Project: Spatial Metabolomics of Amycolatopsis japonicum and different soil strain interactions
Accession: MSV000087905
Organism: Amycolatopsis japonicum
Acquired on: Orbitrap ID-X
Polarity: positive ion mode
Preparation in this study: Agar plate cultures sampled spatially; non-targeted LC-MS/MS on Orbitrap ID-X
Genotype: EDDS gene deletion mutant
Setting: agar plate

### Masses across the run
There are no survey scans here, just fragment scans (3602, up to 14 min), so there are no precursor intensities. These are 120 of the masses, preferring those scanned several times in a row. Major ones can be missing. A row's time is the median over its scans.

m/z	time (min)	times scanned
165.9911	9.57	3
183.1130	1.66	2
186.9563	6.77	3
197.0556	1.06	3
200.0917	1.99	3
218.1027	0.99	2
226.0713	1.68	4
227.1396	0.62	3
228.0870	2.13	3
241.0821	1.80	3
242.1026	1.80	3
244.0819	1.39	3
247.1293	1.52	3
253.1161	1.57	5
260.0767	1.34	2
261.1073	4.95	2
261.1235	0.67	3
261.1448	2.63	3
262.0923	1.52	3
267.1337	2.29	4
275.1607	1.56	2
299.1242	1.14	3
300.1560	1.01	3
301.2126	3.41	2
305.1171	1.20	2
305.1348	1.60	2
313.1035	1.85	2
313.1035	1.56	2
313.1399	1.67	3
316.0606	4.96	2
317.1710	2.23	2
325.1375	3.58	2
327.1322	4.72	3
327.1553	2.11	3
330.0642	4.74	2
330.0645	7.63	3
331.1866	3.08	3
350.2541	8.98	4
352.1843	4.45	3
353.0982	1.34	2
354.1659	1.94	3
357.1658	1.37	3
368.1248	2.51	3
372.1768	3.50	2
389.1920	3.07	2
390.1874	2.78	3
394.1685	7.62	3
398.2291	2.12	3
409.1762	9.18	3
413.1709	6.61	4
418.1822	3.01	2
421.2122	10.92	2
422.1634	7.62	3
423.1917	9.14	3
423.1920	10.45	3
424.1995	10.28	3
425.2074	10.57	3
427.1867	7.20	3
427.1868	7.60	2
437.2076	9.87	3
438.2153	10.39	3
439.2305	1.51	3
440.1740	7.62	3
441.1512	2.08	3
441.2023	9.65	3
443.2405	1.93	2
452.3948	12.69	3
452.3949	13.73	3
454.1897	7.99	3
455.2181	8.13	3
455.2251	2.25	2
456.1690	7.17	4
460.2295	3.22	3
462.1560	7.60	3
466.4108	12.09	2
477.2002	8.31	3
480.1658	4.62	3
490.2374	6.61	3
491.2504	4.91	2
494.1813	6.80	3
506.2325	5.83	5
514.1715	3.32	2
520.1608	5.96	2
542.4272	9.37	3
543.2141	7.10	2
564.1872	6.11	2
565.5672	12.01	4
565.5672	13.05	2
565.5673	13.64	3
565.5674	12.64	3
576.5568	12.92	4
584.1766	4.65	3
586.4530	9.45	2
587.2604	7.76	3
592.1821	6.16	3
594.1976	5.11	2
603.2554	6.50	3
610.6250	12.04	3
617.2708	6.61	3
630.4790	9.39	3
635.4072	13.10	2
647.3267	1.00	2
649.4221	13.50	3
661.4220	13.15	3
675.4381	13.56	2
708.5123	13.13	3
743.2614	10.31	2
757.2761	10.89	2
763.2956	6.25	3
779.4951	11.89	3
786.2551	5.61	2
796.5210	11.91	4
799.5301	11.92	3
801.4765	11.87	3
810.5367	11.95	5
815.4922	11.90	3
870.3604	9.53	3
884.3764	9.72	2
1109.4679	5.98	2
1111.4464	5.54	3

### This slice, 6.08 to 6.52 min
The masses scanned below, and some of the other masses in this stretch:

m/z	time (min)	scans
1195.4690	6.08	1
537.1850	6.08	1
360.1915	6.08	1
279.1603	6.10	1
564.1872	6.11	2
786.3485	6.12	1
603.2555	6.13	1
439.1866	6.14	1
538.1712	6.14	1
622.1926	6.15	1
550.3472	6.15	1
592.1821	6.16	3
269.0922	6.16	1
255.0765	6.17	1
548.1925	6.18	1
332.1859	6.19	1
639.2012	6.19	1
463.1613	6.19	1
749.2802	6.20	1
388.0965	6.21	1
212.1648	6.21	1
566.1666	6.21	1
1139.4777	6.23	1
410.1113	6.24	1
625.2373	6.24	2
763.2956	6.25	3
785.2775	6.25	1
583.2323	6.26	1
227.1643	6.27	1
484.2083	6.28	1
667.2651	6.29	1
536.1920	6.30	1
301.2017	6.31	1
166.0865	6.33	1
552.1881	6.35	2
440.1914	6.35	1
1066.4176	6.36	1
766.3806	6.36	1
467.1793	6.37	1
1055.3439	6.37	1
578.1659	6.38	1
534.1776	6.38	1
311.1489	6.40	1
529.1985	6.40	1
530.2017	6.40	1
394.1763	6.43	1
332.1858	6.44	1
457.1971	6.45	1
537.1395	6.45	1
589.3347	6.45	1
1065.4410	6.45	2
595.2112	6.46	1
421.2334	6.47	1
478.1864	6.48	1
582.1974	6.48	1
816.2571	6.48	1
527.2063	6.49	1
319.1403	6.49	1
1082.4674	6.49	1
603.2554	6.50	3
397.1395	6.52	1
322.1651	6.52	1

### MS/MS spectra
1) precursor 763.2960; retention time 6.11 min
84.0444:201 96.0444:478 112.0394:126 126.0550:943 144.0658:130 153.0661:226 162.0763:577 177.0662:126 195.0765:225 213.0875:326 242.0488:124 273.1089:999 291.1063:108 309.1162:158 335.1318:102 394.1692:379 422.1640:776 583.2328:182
Losses from the precursor: C6H12O6 to 583.2328. Low-mass fragments fit 162.0763 C6H12NO4+, 153.0661 C7H9N2O2+, 144.0658 C6H10NO3+, 126.0550 C6H8NO2+, 112.0394 C5H6NO2+, 96.0444 C5H6NO+, 84.0444 C4H6NO+. Possible markers: 84.0444 (glutamate or glutamine fragment).

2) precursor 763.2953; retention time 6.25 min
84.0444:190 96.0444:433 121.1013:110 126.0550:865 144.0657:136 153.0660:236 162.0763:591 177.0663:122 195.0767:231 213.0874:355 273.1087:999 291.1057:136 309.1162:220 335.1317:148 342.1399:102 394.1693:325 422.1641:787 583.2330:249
Losses from the precursor: C6H12O6 to 583.2330. Low-mass fragments fit 162.0763 C6H12NO4+, 153.0660 C7H9N2O2+, 144.0657 C6H10NO3+, 126.0550 C6H8NO2+, 121.1013 C9H13+, 96.0444 C5H6NO+, 84.0444 C4H6NO+. Possible markers: 84.0444 (glutamate or glutamine fragment).

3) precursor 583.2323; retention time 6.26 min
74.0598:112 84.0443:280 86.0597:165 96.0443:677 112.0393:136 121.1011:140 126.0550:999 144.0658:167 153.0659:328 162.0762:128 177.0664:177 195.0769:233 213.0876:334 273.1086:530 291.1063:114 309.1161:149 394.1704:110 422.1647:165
Low-mass fragments fit 162.0762 C6H12NO4+, 153.0659 C7H9N2O2+, 144.0658 C6H10NO3+, 126.0550 C6H8NO2+, 121.1011 C9H13+, 112.0393 C5H6NO2+, 96.0443 C5H6NO+, 86.0597 C4H8NO+, 84.0443 C4H6NO+, 74.0598 C3H8NO+. Possible markers: 84.0443 (glutamate or glutamine fragment).

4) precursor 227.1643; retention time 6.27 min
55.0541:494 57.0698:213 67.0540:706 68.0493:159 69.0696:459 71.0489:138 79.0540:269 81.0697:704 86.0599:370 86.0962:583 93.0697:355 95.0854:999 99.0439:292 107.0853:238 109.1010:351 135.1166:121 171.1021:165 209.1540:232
Losses from the precursor: H2O to 209.1540, C4H8 to 171.1021. Low-mass fragments fit 171.1021 C9H15O3+, 135.1166 C10H15+, 109.1010 C8H13+, 107.0853 C8H11+, 99.0439 C5H7O2+, 95.0854 C7H11+, 93.0697 C7H9+, 81.0697 C6H9+, 79.0540 C6H7+, 71.0489 C4H7O+, 69.0696 C5H9+, 67.0540 C5H7+, 57.0698 C4H9+, 55.0541 C4H7+.

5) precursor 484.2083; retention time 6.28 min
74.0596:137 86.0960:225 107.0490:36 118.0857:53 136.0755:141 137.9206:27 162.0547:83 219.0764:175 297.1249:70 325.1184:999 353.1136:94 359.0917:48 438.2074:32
Ion C25H30N3O7+, likely [M+H]+ of C25H29N3O7; structure open. (p = 0.84). Class: Carboxylic acids and derivatives.
Peaks:
- m/z 74.0596 C3H8NO+
- m/z 86.0960 C5H12N+
- m/z 118.0857 C5H12NO2+
- m/z 136.0755 C8H10NO+
- m/z 162.0547 C9H8NO2+
- m/z 219.0764 C11H11N2O3+
- m/z 325.1184 C18H17N2O4+ loss of C7H13NO3
- m/z 353.1136 C19H17N2O5+ loss of C6H13NO2
- m/z 359.0917 C22H15O5+

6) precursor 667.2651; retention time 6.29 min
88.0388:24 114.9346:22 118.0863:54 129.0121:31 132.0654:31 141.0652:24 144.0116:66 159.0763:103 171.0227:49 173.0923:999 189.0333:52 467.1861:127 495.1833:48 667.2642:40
Low-mass fragments fit 173.0923 C7H13N2O3+, 159.0763 C6H11N2O3+, 118.0863 C5H12NO2+. Formula candidates: C30H43N4O11S+ 0.15.

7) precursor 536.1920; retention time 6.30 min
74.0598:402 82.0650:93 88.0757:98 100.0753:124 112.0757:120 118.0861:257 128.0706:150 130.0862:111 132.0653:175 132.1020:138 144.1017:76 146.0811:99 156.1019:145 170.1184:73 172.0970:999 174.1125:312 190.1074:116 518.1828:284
Best ion formula, uncertain: C29H30NO9+. (p = 0.60).
Peaks:
- m/z 74.0598 C3H8NO+
- m/z 82.0650 C5H8N+
- m/z 88.0757 C4H10NO+
- m/z 100.0753 C5H10NO+
- m/z 112.0757 C6H10NO+
- m/z 118.0861 C5H12NO2+
- m/z 128.0706 C6H10NO2+
- m/z 130.0862 C6H12NO2+
- m/z 132.0653 C5H10NO3+
- m/z 132.1020 C6H14NO2+
- m/z 144.1017 C7H14NO2+
- m/z 146.0811 C6H12NO3+
- m/z 156.1019 C8H14NO2+
- m/z 170.1184 C9H16NO2+
- m/z 172.0970 C8H14NO3+
- m/z 174.1125 C8H16NO3+
- m/z 190.1074 C8H16NO4+

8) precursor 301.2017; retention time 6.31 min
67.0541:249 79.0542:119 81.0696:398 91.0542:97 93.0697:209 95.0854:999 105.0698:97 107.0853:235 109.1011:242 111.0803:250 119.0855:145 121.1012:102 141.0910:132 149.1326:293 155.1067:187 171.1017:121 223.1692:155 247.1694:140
Composition C16H29O5+; not identified further. (p = 0.99).
Peaks:
- m/z 67.0541 C5H7+
- m/z 79.0542 C6H7+
- m/z 81.0696 C6H9+
- m/z 91.0542 C7H7+
- m/z 93.0697 C7H9+
- m/z 95.0854 C7H11+
- m/z 105.0698 C8H9+
- m/z 107.0853 C8H11+ loss of C8H18O5
- m/z 109.1011 C8H13+ loss of C8H16O5
- m/z 111.0803 C7H11O+ loss of C9H18O4
- m/z 119.0855 C9H11+
- m/z 121.1012 C9H13+ loss of C7H16O5
- m/z 141.0910 C8H13O2+ loss of C8H16O3
- m/z 149.1326 C11H17+ loss of C5H12O5
- m/z 155.1067 C9H15O2+ loss of C7H14O3
- m/z 171.1017 C9H15O3+ loss of C7H14O2
- m/z 223.1692 C14H23O2+ loss of C2H6O3
- m/z 247.1694 C16H23O2+ loss of 3 H2O

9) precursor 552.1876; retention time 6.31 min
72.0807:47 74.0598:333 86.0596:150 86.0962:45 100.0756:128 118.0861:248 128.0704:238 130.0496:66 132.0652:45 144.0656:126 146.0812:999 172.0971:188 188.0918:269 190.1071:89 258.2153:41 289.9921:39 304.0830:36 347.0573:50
Low-mass fragments fit 172.0971 C8H14NO3+, 146.0812 C6H12NO3+, 144.0656 C6H10NO3+, 130.0496 C5H8NO3+, 128.0704 C6H10NO2+, 118.0861 C5H12NO2+, 100.0756 C5H10NO+, 86.0596 C4H8NO+, 74.0598 C3H8NO+.

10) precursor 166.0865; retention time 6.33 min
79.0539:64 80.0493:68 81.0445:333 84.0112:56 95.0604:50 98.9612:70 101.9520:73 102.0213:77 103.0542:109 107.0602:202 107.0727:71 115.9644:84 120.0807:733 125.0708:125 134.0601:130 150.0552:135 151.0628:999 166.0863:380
Ion C9H12NO2+, likely [M+H]+ of C9H11NO2; structure open. (p = 0.93).
Peaks:
- m/z 79.0539 C6H7+ loss of C3H5NO2
- m/z 80.0493 C5H6N+ loss of C4H6O2
- m/z 103.0542 C8H7+ loss of CH5NO2
- m/z 120.0807 C8H10N+ loss of CH2O2
- m/z 134.0601 C8H8NO+ loss of CH4O
- m/z 150.0552 C8H8NO2+ loss of CH4
- m/z 151.0628 C8H9NO2+•
- m/z 166.0863 C9H12NO2+ (precursor)
Structure candidates for C9H11NO2 [M+H]+, most likely first:
- 0.32 4-(Dimethylamino)benzoic acid, CN(C)c1ccc(C(=O)O)cc1
- 0.06 3-methyl-4-(methylamino)benzoic acid, CNc1ccc(C(=O)O)cc1C
- 0.04 Phenylalanine, NC(Cc1ccccc1)C(=O)O
- 0.58 not listed

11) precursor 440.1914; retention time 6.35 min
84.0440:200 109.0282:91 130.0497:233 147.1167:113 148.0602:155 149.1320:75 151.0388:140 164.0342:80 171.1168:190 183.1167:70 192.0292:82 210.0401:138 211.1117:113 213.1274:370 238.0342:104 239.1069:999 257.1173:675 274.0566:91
Ion C21H30NO9+, likely [M+H]+ of C21H29NO9; structure open. (p = 0.85).
Peaks:
- m/z 84.0440 C4H6NO+
- m/z 109.0282 C6H5O2+
- m/z 130.0497 C5H8NO3+
- m/z 147.1167 C11H15+
- m/z 148.0602 C5H10NO4+
- m/z 149.1320 C11H17+
- m/z 151.0388 C8H7O3+
- m/z 164.0342 C8H6NO3+
- m/z 171.1168 C13H15+
- m/z 183.1167 C14H15+
- m/z 192.0292 C9H6NO4+
- m/z 210.0401 C9H8NO5+
- m/z 211.1117 C15H15O+
- m/z 213.1274 C15H17O+
- m/z 238.0342 C10H8NO6+
- m/z 239.1069 C16H15O2+
- m/z 257.1173 C16H17O3+ loss of C5H13NO6
- m/z 274.0566 C10H12NO8+ loss of C11H18O

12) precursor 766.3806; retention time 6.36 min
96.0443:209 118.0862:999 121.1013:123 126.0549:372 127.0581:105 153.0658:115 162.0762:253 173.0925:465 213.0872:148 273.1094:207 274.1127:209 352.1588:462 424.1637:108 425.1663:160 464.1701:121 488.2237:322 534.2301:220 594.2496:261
Low-mass fragments fit 173.0925 C7H13N2O3+, 162.0762 C6H12NO4+, 153.0658 C7H9N2O2+, 126.0549 C6H8NO2+, 121.1013 C9H13+, 118.0862 C5H12NO2+, 96.0443 C5H6NO+.

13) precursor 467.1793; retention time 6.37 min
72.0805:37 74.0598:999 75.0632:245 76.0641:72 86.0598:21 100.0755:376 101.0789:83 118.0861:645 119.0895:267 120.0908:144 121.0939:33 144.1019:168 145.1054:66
Formula candidates: C23H28N2NaO7+ 0.51; C29H27N2O2S+ 0.33; C23H26F3N2O5+ 0.09. Top candidate: [M+Na]+ of C23H28N2O7. Under C23H28N2NaO7+: fragments: 144.1019 C7H14NO2+, 118.0861 C5H12NO2+, 100.0755 C5H10NO+, 74.0598 C3H8NO+.

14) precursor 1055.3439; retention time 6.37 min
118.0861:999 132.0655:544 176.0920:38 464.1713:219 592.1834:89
Low-mass fragments fit 132.0655 C5H10NO3+, 118.0861 C5H12NO2+.

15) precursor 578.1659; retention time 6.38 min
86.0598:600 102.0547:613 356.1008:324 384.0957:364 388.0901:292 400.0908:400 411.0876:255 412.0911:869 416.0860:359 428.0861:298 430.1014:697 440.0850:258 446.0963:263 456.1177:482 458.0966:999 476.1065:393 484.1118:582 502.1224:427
Low-mass fragments fit 102.0547 C4H8NO2+, 86.0598 C4H8NO+.

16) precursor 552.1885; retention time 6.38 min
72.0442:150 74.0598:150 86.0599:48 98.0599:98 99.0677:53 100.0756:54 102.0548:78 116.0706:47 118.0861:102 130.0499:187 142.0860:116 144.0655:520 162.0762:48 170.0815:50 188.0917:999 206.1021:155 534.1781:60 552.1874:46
Formula candidates: C29H30NO10+ 0.59; C17H34N3O17+ 0.19. Under C29H30NO10+: fragment formulas: 206.1021 C8H16NO5+, 188.0917 C8H14NO4+, 170.0815 C8H12NO3+, 162.0762 C6H12NO4+, 144.0655 C6H10NO3+, 142.0860 C7H12NO2+, 130.0499 C5H8NO3+, 118.0861 C5H12NO2+, 116.0706 C5H10NO2+, 102.0548 C4H8NO2+, 100.0756 C5H10NO+, 98.0599 C5H8NO+, 86.0599 C4H8NO+, 74.0598 C3H8NO+, 72.0442 C3H6NO+.

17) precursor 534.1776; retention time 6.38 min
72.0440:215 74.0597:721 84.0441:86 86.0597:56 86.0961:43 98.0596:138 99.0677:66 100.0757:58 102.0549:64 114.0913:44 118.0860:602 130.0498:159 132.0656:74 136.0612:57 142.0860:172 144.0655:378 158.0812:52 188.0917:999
Low-mass fragments fit 158.0812 C7H12NO3+, 144.0655 C6H10NO3+, 142.0860 C7H12NO2+, 132.0656 C5H10NO3+, 130.0498 C5H8NO3+, 118.0860 C5H12NO2+, 102.0549 C4H8NO2+, 100.0757 C5H10NO+, 98.0596 C5H8NO+, 86.0597 C4H8NO+, 84.0441 C4H6NO+, 74.0597 C3H8NO+, 72.0440 C3H6NO+. Formula candidates: C29H28NO9+ 0.23.

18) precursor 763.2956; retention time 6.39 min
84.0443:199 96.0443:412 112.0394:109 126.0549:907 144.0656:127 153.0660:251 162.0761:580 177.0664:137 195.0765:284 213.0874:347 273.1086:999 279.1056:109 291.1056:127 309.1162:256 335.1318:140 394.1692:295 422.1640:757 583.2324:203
Losses from the precursor: C6H12O6 to 583.2324. Low-mass fragments fit 162.0761 C6H12NO4+, 153.0660 C7H9N2O2+, 144.0656 C6H10NO3+, 126.0549 C6H8NO2+, 112.0394 C5H6NO2+, 96.0443 C5H6NO+, 84.0443 C4H6NO+. Possible markers: 84.0443 (glutamate or glutamine fragment).

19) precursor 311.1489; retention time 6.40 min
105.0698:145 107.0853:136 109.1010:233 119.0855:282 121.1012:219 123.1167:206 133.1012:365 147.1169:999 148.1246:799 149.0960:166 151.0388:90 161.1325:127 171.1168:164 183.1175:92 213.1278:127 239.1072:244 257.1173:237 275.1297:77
Ion C16H23O6+, likely [M+H]+ of C16H22O6; structure open. (p = 0.72).
Peaks:
- m/z 105.0698 C8H9+
- m/z 107.0853 C8H11+
- m/z 109.1010 C8H13+
- m/z 119.0855 C9H11+ loss of C7H12O6
- m/z 121.1012 C9H13+ loss of C7H10O6
- m/z 123.1167 C9H15+ loss of C7H8O6
- m/z 133.1012 C10H13+ loss of C6H10O6
- m/z 147.1169 C11H15+ loss of C5H8O6
- m/z 148.1246 C11H16+•
- m/z 149.0960 C10H13O+ loss of C6H10O5
- m/z 151.0388 C8H7O3+ loss of C8H16O3
- m/z 161.1325 C12H17+ loss of C4H6O6
- m/z 171.1168 C13H15+ loss of C3H8O6
- m/z 183.1175 C14H15+
- m/z 213.1278 C15H17O+
- m/z 239.1072 C16H15O2+
- m/z 257.1173 C16H17O3+ loss of 3 H2O

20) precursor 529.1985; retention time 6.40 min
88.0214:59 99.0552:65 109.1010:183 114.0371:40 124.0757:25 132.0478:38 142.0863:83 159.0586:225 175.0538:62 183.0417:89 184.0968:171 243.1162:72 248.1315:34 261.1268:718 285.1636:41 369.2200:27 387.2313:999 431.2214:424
Losses from the precursor: H3PO4 to 431.2214. Formula candidates: C20H38N2O10PS+ 0.63. Under C20H38N2O10PS+: fragment formulas: 431.2214 C20H35N2O6S+, 387.2313 C19H35N2O4S+, 285.1636 C14H25N2O2S+, 184.0968 C9H14NO3+, 183.0417 C5H12O5P+, 159.0586 C6H11N2OS+, 142.0863 C7H12NO2+, 114.0371 C5H8NS+, 109.1010 C8H13+, 99.0552 C4H7N2O+, 88.0214 C3H6NS+.

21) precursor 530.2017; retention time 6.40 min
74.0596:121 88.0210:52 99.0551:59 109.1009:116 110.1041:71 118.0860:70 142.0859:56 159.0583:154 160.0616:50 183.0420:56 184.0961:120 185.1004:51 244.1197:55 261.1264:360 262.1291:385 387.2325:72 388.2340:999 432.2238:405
Losses from the precursor: H3PO4 to 432.2238. Low-mass fragments fit 142.0859 C7H12NO2+, 118.0860 C5H12NO2+, 109.1009 C8H13+, 99.0551 C4H7N2O+, 74.0596 C3H8NO+.

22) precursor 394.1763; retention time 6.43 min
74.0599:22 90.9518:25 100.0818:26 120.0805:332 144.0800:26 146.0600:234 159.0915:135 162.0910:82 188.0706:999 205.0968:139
[M+H]+ of C22H23N3O4; a weak lead is CC(=O)NC(Cc1ccccc1)C(=O)NC(Cc1c[nH]c2ccccc12)C(=O)O or something close to it. (p = 0.66). Class: Carboxylic acids and derivatives.
Peaks:
- m/z 120.0805 C8H10N+
- m/z 146.0600 C9H8NO+
- m/z 159.0915 C10H11N2+
- m/z 162.0910 C10H12NO+
- m/z 188.0706 C11H10NO2+
- m/z 205.0968 C11H13N2O2+ loss of C11H11NO2

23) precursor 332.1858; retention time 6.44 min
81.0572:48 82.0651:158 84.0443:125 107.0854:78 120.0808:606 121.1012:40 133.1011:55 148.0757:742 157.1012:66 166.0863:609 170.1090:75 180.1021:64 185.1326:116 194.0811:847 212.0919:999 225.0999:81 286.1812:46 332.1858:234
Composition C19H26NO4+; not identified further. (p = 1.00). Class: Carboxylic acids and derivatives.
Peaks:
- m/z 82.0651 C5H8N+
- m/z 84.0443 C4H6NO+
- m/z 107.0854 C8H11+
- m/z 120.0808 C8H10N+
- m/z 133.1011 C10H13+ loss of C9H13NO4
- m/z 148.0757 C9H10NO+ loss of C10H16O3
- m/z 157.1012 C12H13+ loss of C7H13NO4
- m/z 166.0863 C9H12NO2+ loss of C10H14O2
- m/z 180.1021 C10H14NO2+ loss of C9H12O2
- m/z 185.1326 C14H17+ loss of C5H9NO4
- m/z 194.0811 C10H12NO3+ loss of C9H14O
- m/z 212.0919 C10H14NO4+ loss of C9H12
- m/z 332.1858 C19H26NO4+ (precursor)

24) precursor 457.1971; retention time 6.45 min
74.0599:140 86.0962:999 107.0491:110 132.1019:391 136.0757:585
Composition C24H29N2O7+; not identified further. (p = 0.94).
Peaks:
- m/z 74.0599 C3H8NO+
- m/z 86.0962 C5H12N+
- m/z 107.0491 C7H7O+
- m/z 132.1019 C6H14NO2+
- m/z 136.0757 C8H10NO+

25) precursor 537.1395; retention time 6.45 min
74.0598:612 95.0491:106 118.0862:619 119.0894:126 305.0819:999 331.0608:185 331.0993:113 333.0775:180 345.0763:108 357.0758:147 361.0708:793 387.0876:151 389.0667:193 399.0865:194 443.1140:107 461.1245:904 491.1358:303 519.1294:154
Best ion formula, uncertain: C28H25O11+.

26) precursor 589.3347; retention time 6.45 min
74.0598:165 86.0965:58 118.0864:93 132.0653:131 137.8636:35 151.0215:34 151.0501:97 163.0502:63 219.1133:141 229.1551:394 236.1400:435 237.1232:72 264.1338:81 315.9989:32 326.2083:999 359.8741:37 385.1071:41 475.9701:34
Ion C29H45N6O7+, likely [M+H]+ of C29H44N6O7; structure open. (p = 0.82).
Peaks:
- m/z 74.0598 C3H8NO+
- m/z 86.0965 C5H12N+
- m/z 118.0864 C5H12NO2+
- m/z 132.0653 C5H10NO3+
- m/z 151.0501 C7H7N2O2+
- m/z 163.0502 C8H7N2O2+
- m/z 219.1133 C12H15N2O2+
- m/z 229.1551 C11H21N2O3+
- m/z 236.1400 C12H18N3O2+
- m/z 237.1232 C12H17N2O3+
- m/z 264.1338 C13H18N3O3+
- m/z 326.2083 C16H28N3O4+

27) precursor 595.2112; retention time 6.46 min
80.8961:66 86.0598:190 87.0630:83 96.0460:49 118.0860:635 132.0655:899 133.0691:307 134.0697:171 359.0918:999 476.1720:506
Low-mass fragments fit 132.0655 C5H10NO3+, 118.0860 C5H12NO2+, 86.0598 C4H8NO+.

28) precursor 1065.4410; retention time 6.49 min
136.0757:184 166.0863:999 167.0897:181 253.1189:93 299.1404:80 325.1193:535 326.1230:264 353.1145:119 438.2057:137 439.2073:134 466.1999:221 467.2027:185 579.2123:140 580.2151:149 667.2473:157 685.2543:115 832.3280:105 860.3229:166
Low-mass fragments fit 166.0863 C9H12NO2+, 136.0757 C8H10NO+. Possible markers: 136.0757 (tyrosine immonium).

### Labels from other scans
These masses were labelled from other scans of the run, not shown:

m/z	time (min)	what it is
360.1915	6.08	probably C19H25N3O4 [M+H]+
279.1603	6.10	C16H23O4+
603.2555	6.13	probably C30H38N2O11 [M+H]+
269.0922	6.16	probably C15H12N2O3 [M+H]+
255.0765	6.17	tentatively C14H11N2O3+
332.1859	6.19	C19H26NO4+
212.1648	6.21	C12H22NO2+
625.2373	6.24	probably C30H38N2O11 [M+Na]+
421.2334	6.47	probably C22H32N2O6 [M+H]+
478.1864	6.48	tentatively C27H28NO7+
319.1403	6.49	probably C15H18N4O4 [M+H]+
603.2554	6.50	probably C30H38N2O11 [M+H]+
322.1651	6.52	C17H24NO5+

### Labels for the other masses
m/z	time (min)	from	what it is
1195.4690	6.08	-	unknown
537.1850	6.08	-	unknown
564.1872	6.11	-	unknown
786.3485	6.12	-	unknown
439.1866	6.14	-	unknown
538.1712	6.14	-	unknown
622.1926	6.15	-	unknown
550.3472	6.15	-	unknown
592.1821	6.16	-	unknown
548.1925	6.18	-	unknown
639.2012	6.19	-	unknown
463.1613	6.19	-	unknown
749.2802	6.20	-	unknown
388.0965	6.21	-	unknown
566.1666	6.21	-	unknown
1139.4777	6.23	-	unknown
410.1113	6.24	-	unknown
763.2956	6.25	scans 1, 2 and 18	unknown
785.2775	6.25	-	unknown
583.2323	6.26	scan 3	unknown
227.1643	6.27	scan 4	unknown
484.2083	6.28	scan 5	probably C25H29N3O7 [M+H]+
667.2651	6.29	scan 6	unknown
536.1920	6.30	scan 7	tentatively C29H30NO9+
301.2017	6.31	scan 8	C16H29O5+
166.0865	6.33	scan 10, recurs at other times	probably C9H11NO2 [M+H]+ (perhaps background, or a peak's tail)
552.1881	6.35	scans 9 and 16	unknown
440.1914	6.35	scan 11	probably C21H29NO9 [M+H]+
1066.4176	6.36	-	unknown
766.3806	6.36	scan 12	unknown
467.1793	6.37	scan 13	unknown
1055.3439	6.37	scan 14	unknown
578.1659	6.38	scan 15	unknown
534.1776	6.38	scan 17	unknown
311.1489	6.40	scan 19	probably C16H22O6 [M+H]+
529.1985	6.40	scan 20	unknown
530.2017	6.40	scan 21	unknown
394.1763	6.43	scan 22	tentatively CC(=O)NC(Cc1ccccc1)C(=O)NC(Cc1c[nH]c2ccccc12)C(=O)O or an isomer, C22H23N3O4 [M+H]+
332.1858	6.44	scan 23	C19H26NO4+
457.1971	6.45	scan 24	C24H29N2O7+
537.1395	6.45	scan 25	tentatively C28H25O11+
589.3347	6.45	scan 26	probably C29H44N6O7 [M+H]+
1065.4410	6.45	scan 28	unknown
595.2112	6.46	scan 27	unknown
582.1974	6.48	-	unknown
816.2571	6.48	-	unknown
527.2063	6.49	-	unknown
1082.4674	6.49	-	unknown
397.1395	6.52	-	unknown